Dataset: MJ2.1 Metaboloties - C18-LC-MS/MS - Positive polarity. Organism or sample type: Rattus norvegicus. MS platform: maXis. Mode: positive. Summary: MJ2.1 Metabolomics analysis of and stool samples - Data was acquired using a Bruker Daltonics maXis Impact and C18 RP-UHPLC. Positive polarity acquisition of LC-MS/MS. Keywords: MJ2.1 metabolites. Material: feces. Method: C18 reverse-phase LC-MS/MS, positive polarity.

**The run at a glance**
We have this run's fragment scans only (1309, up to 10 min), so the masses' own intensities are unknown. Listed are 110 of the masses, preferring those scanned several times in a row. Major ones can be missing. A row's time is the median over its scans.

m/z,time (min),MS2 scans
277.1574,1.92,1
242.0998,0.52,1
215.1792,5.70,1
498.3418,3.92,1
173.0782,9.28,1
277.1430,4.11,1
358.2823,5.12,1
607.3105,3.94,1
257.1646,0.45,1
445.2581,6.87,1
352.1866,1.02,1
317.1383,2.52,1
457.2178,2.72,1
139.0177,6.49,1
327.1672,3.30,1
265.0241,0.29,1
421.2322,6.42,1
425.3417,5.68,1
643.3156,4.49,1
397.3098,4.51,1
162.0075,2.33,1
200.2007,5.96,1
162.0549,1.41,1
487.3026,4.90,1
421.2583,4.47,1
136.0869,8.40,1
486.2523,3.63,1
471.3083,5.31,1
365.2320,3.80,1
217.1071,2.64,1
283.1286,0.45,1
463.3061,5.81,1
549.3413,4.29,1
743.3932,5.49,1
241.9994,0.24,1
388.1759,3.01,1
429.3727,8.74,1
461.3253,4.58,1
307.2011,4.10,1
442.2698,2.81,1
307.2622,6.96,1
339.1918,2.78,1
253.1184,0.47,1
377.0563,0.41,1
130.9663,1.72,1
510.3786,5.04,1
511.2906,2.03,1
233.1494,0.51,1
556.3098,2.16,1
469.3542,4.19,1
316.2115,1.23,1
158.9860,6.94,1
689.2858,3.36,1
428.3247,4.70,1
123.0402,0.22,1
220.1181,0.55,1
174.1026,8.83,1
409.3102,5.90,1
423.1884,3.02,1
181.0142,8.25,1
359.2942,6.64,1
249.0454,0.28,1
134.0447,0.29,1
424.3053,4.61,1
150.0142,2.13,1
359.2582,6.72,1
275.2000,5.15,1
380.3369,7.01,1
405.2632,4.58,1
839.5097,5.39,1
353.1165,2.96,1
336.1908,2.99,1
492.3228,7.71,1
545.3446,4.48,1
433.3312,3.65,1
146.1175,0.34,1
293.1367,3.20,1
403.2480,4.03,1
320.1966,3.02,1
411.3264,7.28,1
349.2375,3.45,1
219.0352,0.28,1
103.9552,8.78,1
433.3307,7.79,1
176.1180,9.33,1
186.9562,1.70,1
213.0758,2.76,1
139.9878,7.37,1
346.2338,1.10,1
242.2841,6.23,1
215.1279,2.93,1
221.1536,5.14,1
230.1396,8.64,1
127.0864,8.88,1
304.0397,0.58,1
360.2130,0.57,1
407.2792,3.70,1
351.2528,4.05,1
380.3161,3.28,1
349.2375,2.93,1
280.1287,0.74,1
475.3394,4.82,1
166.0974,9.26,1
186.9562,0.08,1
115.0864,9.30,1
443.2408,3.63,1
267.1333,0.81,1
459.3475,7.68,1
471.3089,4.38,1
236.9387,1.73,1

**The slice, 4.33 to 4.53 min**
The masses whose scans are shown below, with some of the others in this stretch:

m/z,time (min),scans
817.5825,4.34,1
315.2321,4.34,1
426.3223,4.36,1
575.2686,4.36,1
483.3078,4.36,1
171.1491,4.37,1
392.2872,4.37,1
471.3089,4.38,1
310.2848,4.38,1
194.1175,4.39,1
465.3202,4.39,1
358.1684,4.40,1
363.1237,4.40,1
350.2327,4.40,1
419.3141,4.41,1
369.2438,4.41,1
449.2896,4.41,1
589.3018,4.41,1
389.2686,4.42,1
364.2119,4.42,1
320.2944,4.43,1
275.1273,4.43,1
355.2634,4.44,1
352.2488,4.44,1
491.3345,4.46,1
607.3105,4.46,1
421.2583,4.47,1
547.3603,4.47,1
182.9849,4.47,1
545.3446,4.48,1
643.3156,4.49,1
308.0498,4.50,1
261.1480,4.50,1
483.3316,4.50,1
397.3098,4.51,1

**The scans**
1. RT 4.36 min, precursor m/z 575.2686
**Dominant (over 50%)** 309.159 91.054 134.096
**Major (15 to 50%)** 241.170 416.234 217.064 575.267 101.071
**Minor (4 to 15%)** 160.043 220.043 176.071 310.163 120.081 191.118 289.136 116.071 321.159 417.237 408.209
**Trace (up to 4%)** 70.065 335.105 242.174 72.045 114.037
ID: [M+H]+ of C32H38N4O4S, probably CC1(C)SC(C(NC(=O)Cc2ccccc2)C(=O)N(CCNCc2ccccc2)Cc2ccccc2)NC1C(=O)O. (p = 0.75). Class: Carboxylic acids and derivatives.
Fragment ions:
- 91.054: C7H7+ benzyl/tropylium
- 101.071: C4H9N2O+
- 116.071: C5H10NO2+
- 120.081: C8H10N+ (piece *CNCc1ccccc1)
- 134.096: C9H12N+ (piece *CCNCc1ccccc1)
- 160.043: C6H10NO2S+ (piece *C1NC(C(=O)O)C(C)(C)S1)
- 176.071: C10H10NO2+
- 191.118: C11H15N2O+
- 220.043: C11H10NO2S+
- 241.170: C16H21N2+ (piece *N(CCNCc1ccccc1)Cc1ccccc1)
- 289.136: C16H21N2OS+
- 416.234: C26H30N3O2+ (piece *C(NC(=O)Cc1ccccc1)C(=O)N(CCNCc1ccccc1)Cc1ccccc1)
- 575.267: C32H39N4O4S+ (precursor)
Candidates for C32H38N4O4S [M+H]+, with the chance of each:
- CC1(C)SC(C(NC(=O)Cc2ccccc2)C(=O)N(CCNCc2ccccc2)Cc2ccccc2)NC1C(=O)O, p=0.75
- other, p=0.25

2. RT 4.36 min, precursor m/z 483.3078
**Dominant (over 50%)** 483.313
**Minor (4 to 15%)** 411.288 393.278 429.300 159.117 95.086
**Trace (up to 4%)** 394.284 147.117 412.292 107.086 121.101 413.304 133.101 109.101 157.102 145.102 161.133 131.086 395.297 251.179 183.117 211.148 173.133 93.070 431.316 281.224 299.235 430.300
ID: Formula candidates: C23H48O8P+, score 0.78; C28H44NaO5+, score 0.12. Top candidate: [M+H]+ of C23H47O8P. If C23H48O8P+: assigned ions: 429.300 C20H46O7P+, 413.304 C20H46O6P+, 411.288 C20H44O6P+, 393.278 C20H42O5P+, 281.224 C14H34O3P+, 251.179 C19H23+, 211.148 C16H19+, 183.117 C14H15+, 173.133 C13H17+, 161.133 C12H17+, 159.117 C12H15+, 157.102 C12H13+, 147.117 C11H15+, 145.102 C11H13+, 133.101 C10H13+, 131.086 C10H11+, 121.101 C9H13+, 109.101 C8H13+, 107.086 C8H11+, 95.086 C7H11+, 93.070 C7H9+.

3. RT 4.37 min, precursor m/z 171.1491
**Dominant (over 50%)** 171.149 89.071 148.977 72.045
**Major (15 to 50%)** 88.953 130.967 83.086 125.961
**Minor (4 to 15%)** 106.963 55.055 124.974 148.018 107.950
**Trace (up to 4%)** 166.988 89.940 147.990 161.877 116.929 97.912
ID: Composition C9H19N2O+; not identified further.

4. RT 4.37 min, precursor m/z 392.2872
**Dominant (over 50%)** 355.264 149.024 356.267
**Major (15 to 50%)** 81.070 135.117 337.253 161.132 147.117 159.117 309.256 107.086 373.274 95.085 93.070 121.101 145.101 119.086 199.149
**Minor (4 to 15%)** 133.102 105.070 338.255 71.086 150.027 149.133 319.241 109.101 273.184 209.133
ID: Ion C24H39O4+, likely [M+H]+ of C24H38O4; structure open. What was isolated is the M+1 isotope of that ion. (p = 0.71)

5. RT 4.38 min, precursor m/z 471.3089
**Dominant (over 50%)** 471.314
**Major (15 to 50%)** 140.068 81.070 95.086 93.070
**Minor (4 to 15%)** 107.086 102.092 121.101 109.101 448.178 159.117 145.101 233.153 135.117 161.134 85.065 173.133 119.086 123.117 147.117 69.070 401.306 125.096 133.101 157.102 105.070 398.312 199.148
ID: Small ions: 173.133 C13H17+, 159.117 C12H15+, 157.102 C12H13+, 147.117 C11H15+, 145.101 C11H13+, 135.117 C10H15+, 133.101 C10H13+, 125.096 C8H13O+, 123.117 C9H15+, 121.101 C9H13+, 119.086 C9H11+, 109.101 C8H13+, 107.086 C8H11+, 105.070 C8H9+, 102.092 C5H12NO+, 95.086 C7H11+, 93.070 C7H9+, 85.065 C5H9O+, 81.070 C6H9+, 69.070 C5H9+.

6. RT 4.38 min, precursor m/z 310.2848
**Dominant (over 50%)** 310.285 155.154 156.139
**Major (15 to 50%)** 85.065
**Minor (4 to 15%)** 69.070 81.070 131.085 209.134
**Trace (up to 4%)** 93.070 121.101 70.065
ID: Formula candidates: C18H36N3O+, score 0.81. Top candidate: [M+H]+ of C18H35N3O. If C18H36N3O+: assigned ions: 156.139 C9H18NO+, 155.154 C9H19N2+, 131.085 C10H11+, 85.065 C5H9O+, 81.070 C6H9+, 69.070 C5H9+.

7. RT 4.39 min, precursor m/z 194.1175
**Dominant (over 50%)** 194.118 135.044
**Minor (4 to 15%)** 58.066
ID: [M]+ of C11H16NO2; best candidate, uncertain: (4-carboxyphenyl)methyl-trimethylazanium, C[N+](C)(C)Cc1ccc(C(=O)O)cc1. (p = 0.58).
Fragment ions:
- 58.066: C3H8N+
- 135.044: C8H7O2+ (C3H9N lost)
- 194.118: C11H16NO2+ (precursor)
Candidates for C11H16NO2 [M]+, with the chance of each:
- (4-carboxyphenyl)methyl-trimethylazanium, C[N+](C)(C)Cc1ccc(C(=O)O)cc1, p=0.58
- (3-carboxyphenyl)methyl-trimethylazanium, C[N+](C)(C)Cc1cccc(C(=O)O)c1, p=0.06
- other, p=0.36

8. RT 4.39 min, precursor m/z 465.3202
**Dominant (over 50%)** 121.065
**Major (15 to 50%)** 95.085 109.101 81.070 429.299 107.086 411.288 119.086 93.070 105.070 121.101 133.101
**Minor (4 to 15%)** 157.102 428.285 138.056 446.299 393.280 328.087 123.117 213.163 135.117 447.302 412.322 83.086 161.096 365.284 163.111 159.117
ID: Best ion formula, uncertain: C27H45O6+. (p = 0.70).
Fragment ions:
- 81.070: C6H9+
- 83.086: C6H11+
- 93.070: C7H9+
- 95.085: C7H11+
- 105.070: C8H9+
- 107.086: C8H11+
- 109.101: C8H13+
- 119.086: C9H11+
- 121.065: C8H9O+
- 121.101: C9H13+
- 123.117: C9H15+
- 133.101: C10H13+
- 135.117: C10H15+
- 157.102: C12H13+
- 159.117: C12H15+
- 161.096: C11H13O+
- 163.111: C11H15O+
- 365.284: C26H37O+
- 393.280: C27H37O2+
- 411.288: C27H39O3+ (3 H2O lost)
- 429.299: C27H41O4+ (2 H2O lost)

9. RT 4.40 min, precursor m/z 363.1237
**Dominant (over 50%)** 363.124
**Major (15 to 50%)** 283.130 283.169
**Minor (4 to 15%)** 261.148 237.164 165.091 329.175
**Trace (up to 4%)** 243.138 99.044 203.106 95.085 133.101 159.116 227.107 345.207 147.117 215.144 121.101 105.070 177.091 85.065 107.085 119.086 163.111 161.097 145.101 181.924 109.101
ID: Ion C17H24NaO5S+, likely [M+Na]+ of C17H24O5S; structure open. Another ion of the same compound would help confirm this. (p = 0.90).
Fragment ions:
- 85.065: C5H9O+
- 95.085: C7H11+
- 99.044: C5H7O2+
- 105.070: C8H9+
- 107.085: C8H11+
- 119.086: C9H11+
- 121.101: C9H13+
- 133.101: C10H13+
- 147.117: C11H15+
- 159.116: C12H15+
- 165.091: C10H13O2+
- 177.091: C11H13O2+
- 203.106: C13H15O2+
- 215.144: C15H19O+
- 227.107: C15H15O2+
- 261.148: C16H21O3+
- 283.130: C16H20NaO3+ (CH4O2S lost)
- 363.124: C17H24NaO5S+ (precursor)

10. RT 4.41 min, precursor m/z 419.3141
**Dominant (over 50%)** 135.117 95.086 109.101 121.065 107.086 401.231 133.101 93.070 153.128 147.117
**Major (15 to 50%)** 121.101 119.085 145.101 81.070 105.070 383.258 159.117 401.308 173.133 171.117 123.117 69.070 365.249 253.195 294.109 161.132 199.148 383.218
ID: Ion C26H43O4+, likely [M+H]+ of C26H42O4; structure open. This scan alone may not settle the call. (p = 0.78).
Fragment ions:
- 69.070: C5H9+
- 81.070: C6H9+
- 93.070: C7H9+
- 95.086: C7H11+
- 105.070: C8H9+
- 107.086: C8H11+
- 109.101: C8H13+
- 119.085: C9H11+
- 121.065: C8H9O+
- 121.101: C9H13+
- 123.117: C9H15+
- 133.101: C10H13+
- 135.117: C10H15+
- 145.101: C11H13+
- 147.117: C11H15+
- 153.128: C10H17O+
- 159.117: C12H15+
- 161.132: C12H17+
- 171.117: C13H15+
- 173.133: C13H17+
- 199.148: C15H19+
Candidates for C26H42O4 [M+H]+, with the chance of each:
- Maxacalcitol, C=C1C(=CC=C2CCCC3(C)C2CCC3C(C)OCCC(C)(C)O)CC(O)CC1O, p=0.37
- CC(=O)OC1CCC2(C)C(CCC3C2CCC2(C)C(C(C)CCC(=O)O)CCC32)C1, p=0.05
- CC=C1C(O)C2C(CCC3(C)C(C(C)CCC(=O)O)CCC23)C2(C)CCC(O)CC12, p=0.03
- other, p=0.55

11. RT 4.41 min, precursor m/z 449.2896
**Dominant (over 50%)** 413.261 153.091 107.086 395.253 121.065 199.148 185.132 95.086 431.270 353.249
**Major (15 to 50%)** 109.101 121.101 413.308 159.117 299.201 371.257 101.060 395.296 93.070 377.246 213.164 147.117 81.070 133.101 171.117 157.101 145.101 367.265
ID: Composition C26H41O6+; not identified further. (p = 1.00).
Fragment ions:
- 81.070: C6H9+
- 93.070: C7H9+
- 95.086: C7H11+
- 101.060: C5H9O2+
- 107.086: C8H11+
- 109.101: C8H13+
- 121.065: C8H9O+
- 121.101: C9H13+
- 133.101: C10H13+
- 145.101: C11H13+
- 147.117: C11H15+
- 153.091: C9H13O2+
- 157.101: C12H13+
- 159.117: C12H15+
- 171.117: C13H15+
- 185.132: C14H17+
- 199.148: C15H19+
- 213.164: C16H21+
- 299.201: C20H27O2+
- 353.249: C24H33O2+
- 367.265: C25H35O2+
- 371.257: C24H35O3+ (C2H6O3 lost)

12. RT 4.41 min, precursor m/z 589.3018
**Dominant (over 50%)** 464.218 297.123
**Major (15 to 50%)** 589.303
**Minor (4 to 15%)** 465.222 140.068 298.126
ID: Ion C33H41N4O6+, likely [M+H]+ of C33H40N4O6; structure open. (p = 0.79). Class: Tetrapyrroles and derivatives.
Fragment ions:
- 297.123: C17H17N2O3+
- 464.218: C26H30N3O5+
- 589.303: C33H41N4O6+ (precursor)
Candidates for C33H40N4O6 [M+H]+, with the chance of each:
- C=CC1=C(C)C(C=c2[nH]c(=Cc3[nH]c(CC4NC(=O)C(C)C4CC)c(C)c3CCC(=O)O)c(CCC(=O)O)c2C)=NC1=O, p=0.44
- other, p=0.56

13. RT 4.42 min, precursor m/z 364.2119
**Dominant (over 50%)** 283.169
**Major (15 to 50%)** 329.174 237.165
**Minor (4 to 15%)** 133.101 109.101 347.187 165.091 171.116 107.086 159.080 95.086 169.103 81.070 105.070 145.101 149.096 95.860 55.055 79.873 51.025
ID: Ion C20H30NO5+, likely [M+NH4]+ of C20H26O5; structure open. (p = 0.81).
Fragment ions:
- 55.055: C4H7+
- 81.070: C6H9+
- 95.086: C7H11+
- 105.070: C8H9+
- 107.086: C8H11+
- 109.101: C8H13+
- 133.101: C10H13+
- 145.101: C11H13+
- 149.096: C10H13O+
- 159.080: C11H11O+
- 165.091: C10H13O2+
- 171.116: C13H15+
- 283.169: C19H23O2+
- 329.174: C20H25O4+ (H2O + NH3 lost)
- 347.187: C20H27O5+ (NH3 lost)

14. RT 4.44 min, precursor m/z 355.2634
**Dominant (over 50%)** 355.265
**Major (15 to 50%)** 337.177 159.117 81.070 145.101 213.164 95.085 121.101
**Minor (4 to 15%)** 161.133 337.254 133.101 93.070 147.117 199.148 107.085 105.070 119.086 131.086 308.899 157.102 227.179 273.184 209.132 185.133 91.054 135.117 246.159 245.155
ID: Ion C24H35O2+, likely [M+H-2H2O]+ of C24H38O4; structure open. (p = 0.82). Class: Steroids and steroid derivatives.
Fragment ions:
- 81.070: C6H9+
- 91.054: C7H7+
- 93.070: C7H9+
- 95.085: C7H11+
- 105.070: C8H9+
- 107.085: C8H11+
- 119.086: C9H11+
- 121.101: C9H13+
- 131.086: C10H11+
- 133.101: C10H13+
- 135.117: C10H15+
- 145.101: C11H13+
- 147.117: C11H15+
- 157.102: C12H13+
- 159.117: C12H15+
- 161.133: C12H17+
- 185.133: C14H17+
- 199.148: C15H19+
- 209.132: C16H17+
- 213.164: C16H21+
- 227.179: C17H23+
- 337.254: C24H33O+ (H2O lost)
- 355.265: C24H35O2+ (precursor)
Candidates for C24H38O4 [M+H-2H2O]+, with the chance of each:
- 3beta,6beta-Dihydroxychol-4-en-24-oic Acid, CC(CCC(=O)O)C1CCC2C3CC(O)C4=CC(O)CCC4(C)C3CCC12C, p=0.05
- 3beta,7beta-Dihydroxychol-5-en-24-oic Acid, CC(CCC(=O)O)C1CCC2C3C(O)C=C4CC(O)CCC4(C)C3CCC12C, p=0.05
- other, p=0.90

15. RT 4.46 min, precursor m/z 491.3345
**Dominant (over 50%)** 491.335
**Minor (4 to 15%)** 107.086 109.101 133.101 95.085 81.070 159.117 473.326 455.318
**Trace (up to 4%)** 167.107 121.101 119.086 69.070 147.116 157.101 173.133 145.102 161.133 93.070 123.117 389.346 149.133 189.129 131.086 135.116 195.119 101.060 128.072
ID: Best ion formula, uncertain: C27H48NaO6+. (p = 0.50).
Fragment ions:
- 69.070: C5H9+
- 81.070: C6H9+
- 93.070: C7H9+
- 95.085: C7H11+
- 101.060: C5H9O2+
- 107.086: C8H11+
- 109.101: C8H13+
- 119.086: C9H11+
- 121.101: C9H13+
- 123.117: C9H15+
- 131.086: C10H11+
- 133.101: C10H13+
- 135.116: C10H15+
- 145.102: C11H13+
- 147.116: C11H15+
- 149.133: C11H17+
- 157.101: C12H13+
- 159.117: C12H15+
- 161.133: C12H17+
- 167.107: C10H15O2+
- 173.133: C13H17+
- 473.326: C27H46NaO5+ (H2O lost)
- 491.335: C27H48NaO6+ (precursor)

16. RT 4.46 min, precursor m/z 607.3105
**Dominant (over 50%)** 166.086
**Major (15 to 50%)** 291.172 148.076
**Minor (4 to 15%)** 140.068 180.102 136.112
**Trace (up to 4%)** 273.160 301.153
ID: Best ion formula, uncertain: C33H43N4O7+. (p = 0.89). Class: Tetrapyrroles and derivatives. This scan alone may not settle the call.
Fragment ions:
- 136.112: C9H14N+
- 148.076: C9H10NO+
- 166.086: C9H12NO2+
- 180.102: C10H14NO2+
- 291.172: C16H23N2O3+

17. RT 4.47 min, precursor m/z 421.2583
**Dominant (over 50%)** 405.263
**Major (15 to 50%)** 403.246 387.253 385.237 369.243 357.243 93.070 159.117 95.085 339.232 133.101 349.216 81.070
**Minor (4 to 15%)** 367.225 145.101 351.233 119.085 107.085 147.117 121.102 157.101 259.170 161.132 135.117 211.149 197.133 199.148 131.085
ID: Composition C24H37O6+; not identified further. (p = 0.99).
Fragment ions:
- 81.070: C6H9+
- 93.070: C7H9+
- 95.085: C7H11+
- 107.085: C8H11+
- 119.085: C9H11+
- 121.102: C9H13+
- 131.085: C10H11+
- 133.101: C10H13+
- 135.117: C10H15+
- 145.101: C11H13+
- 147.117: C11H15+
- 157.101: C12H13+
- 159.117: C12H15+
- 161.132: C12H17+
- 197.133: C15H17+
- 199.148: C15H19+
- 211.149: C16H19+
- 259.170: C17H23O2+
- 339.232: C23H31O2+
- 349.216: C24H29O2+
- 357.243: C23H33O3+ (CH2O2 + H2O lost)
- 385.237: C24H33O4+ (2 H2O lost)

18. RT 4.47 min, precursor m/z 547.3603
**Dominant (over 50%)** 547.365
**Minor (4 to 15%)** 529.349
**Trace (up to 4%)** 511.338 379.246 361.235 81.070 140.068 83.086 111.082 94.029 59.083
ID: Precursor loses H2O to 529.349. Small ions: 94.029 C5H4NO+, 83.086 C6H11+, 81.070 C6H9+.

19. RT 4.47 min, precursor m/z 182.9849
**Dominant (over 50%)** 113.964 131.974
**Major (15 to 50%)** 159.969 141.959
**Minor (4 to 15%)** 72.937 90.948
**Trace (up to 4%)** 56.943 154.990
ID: Reads as inorganic or metal-containing ion. (p = 0.80)

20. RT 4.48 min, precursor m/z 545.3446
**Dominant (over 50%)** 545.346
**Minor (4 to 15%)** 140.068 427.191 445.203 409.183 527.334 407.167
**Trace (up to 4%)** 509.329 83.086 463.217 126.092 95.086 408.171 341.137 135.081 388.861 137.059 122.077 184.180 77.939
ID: Best ion formula, uncertain: C30H50NaO7+.

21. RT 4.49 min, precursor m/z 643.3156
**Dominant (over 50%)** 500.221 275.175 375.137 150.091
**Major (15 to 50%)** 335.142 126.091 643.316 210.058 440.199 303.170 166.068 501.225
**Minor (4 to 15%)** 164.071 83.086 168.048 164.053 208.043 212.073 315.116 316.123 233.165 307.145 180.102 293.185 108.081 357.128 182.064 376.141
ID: Ion C33H47N4O7S+, likely [M+H]+ of C33H46N4O7S; structure open. (p = 0.77).
Fragment ions:
- 83.086: C6H11+
- 108.081: C7H10N+
- 126.091: C7H12NO+
- 150.091: C9H12NO+
- 164.053: C9H10NS+
- 164.071: C9H10NO2+
- 166.068: C9H12NS+
- 168.048: C8H10NOS+
- 180.102: C10H14NO2+
- 182.064: C9H12NOS+
- 208.043: C10H10NO2S+
- 210.058: C10H12NO2S+
- 212.073: C10H14NO2S+
- 233.165: C14H21N2O+
- 275.175: C16H23N2O2+
- 293.185: C16H25N2O3+
- 303.170: C17H23N2O3+
- 315.116: C17H19N2O2S+
- 316.123: C14H22NO5S+
- 357.128: C19H21N2O3S+
- 375.137: C19H23N2O4S+
- 440.199: C24H30N3O3S+
- 500.221: C26H34N3O5S+
- 643.316: C33H47N4O7S+ (precursor)

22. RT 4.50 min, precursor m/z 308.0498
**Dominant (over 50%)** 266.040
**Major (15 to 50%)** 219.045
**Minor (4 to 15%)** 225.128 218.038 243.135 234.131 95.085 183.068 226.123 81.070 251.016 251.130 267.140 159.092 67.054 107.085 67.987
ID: Formula candidates: C15H15ClNO2S+, score 0.21. Precursor loses C2H2O to 266.040. Small ions: 107.085 C8H11+, 95.085 C7H11+, 81.070 C6H9+, 67.054 C5H7+.

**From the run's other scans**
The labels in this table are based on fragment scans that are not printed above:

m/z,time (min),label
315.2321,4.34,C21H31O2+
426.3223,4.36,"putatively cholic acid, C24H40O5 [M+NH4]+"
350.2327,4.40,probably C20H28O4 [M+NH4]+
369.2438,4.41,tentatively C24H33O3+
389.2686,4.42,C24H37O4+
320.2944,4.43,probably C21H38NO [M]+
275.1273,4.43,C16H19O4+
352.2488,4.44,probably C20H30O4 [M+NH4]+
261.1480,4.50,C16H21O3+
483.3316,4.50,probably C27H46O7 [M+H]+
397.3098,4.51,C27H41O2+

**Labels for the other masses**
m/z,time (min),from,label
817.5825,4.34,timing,probably [2M+H]+ of the molecule that gives 426.3223 (putatively cholic acid)
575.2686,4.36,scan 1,"likely CC1(C)SC(C(NC(=O)Cc2ccccc2)C(=O)N(CCNCc2ccccc2)Cc2ccccc2)NC1C(=O)O, C32H38N4O4S [M+H]+"
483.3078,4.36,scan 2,no label
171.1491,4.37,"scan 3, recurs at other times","probably C9H19N2O+ (perhaps background, or a peak's tail)"
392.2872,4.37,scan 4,perhaps an isotope peak of C24H39O4+
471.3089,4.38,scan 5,no label
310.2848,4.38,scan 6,no label
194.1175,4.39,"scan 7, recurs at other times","tentatively (4-carboxyphenyl)methyl-trimethylazanium, C11H16NO2 [M]+, usually a lab contaminant (perhaps background, or a peak's tail)"
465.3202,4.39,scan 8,tentatively C27H45O6+
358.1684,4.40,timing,probably [M+NH4]+ of the molecule that gives 363.1237 (C17H24O5S)
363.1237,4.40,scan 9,probably C17H24O5S [M+Na]+
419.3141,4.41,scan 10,probably C26H42O4 [M+H]+
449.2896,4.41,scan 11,C26H41O6+
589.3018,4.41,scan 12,probably C33H40N4O6 [M+H]+
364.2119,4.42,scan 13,probably C20H26O5 [M+NH4]+
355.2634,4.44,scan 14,probably C24H38O4 [M+H-2H2O]+
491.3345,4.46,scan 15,tentatively C27H48NaO6+
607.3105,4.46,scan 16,tentatively C33H43N4O7+
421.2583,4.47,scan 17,C24H37O6+
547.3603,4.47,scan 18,no label
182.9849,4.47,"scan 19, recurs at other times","probably an inorganic or metal-containing ion (perhaps background, or a peak's tail)"
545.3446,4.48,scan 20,tentatively C30H50NaO7+
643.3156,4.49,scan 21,probably C33H46N4O7S [M+H]+
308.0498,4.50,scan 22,no label

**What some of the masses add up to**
- At 4.36 min, 2 masses probably come from one molecule, putatively cholic acid (C24H40O5): 426.3223 [M+NH4]+ and 817.5825 [2M+H]+.
- At 4.40 min, 2 masses probably come from one molecule, C17H24O5S: 363.1237 [M+Na]+ and 358.1684 [M+NH4]+.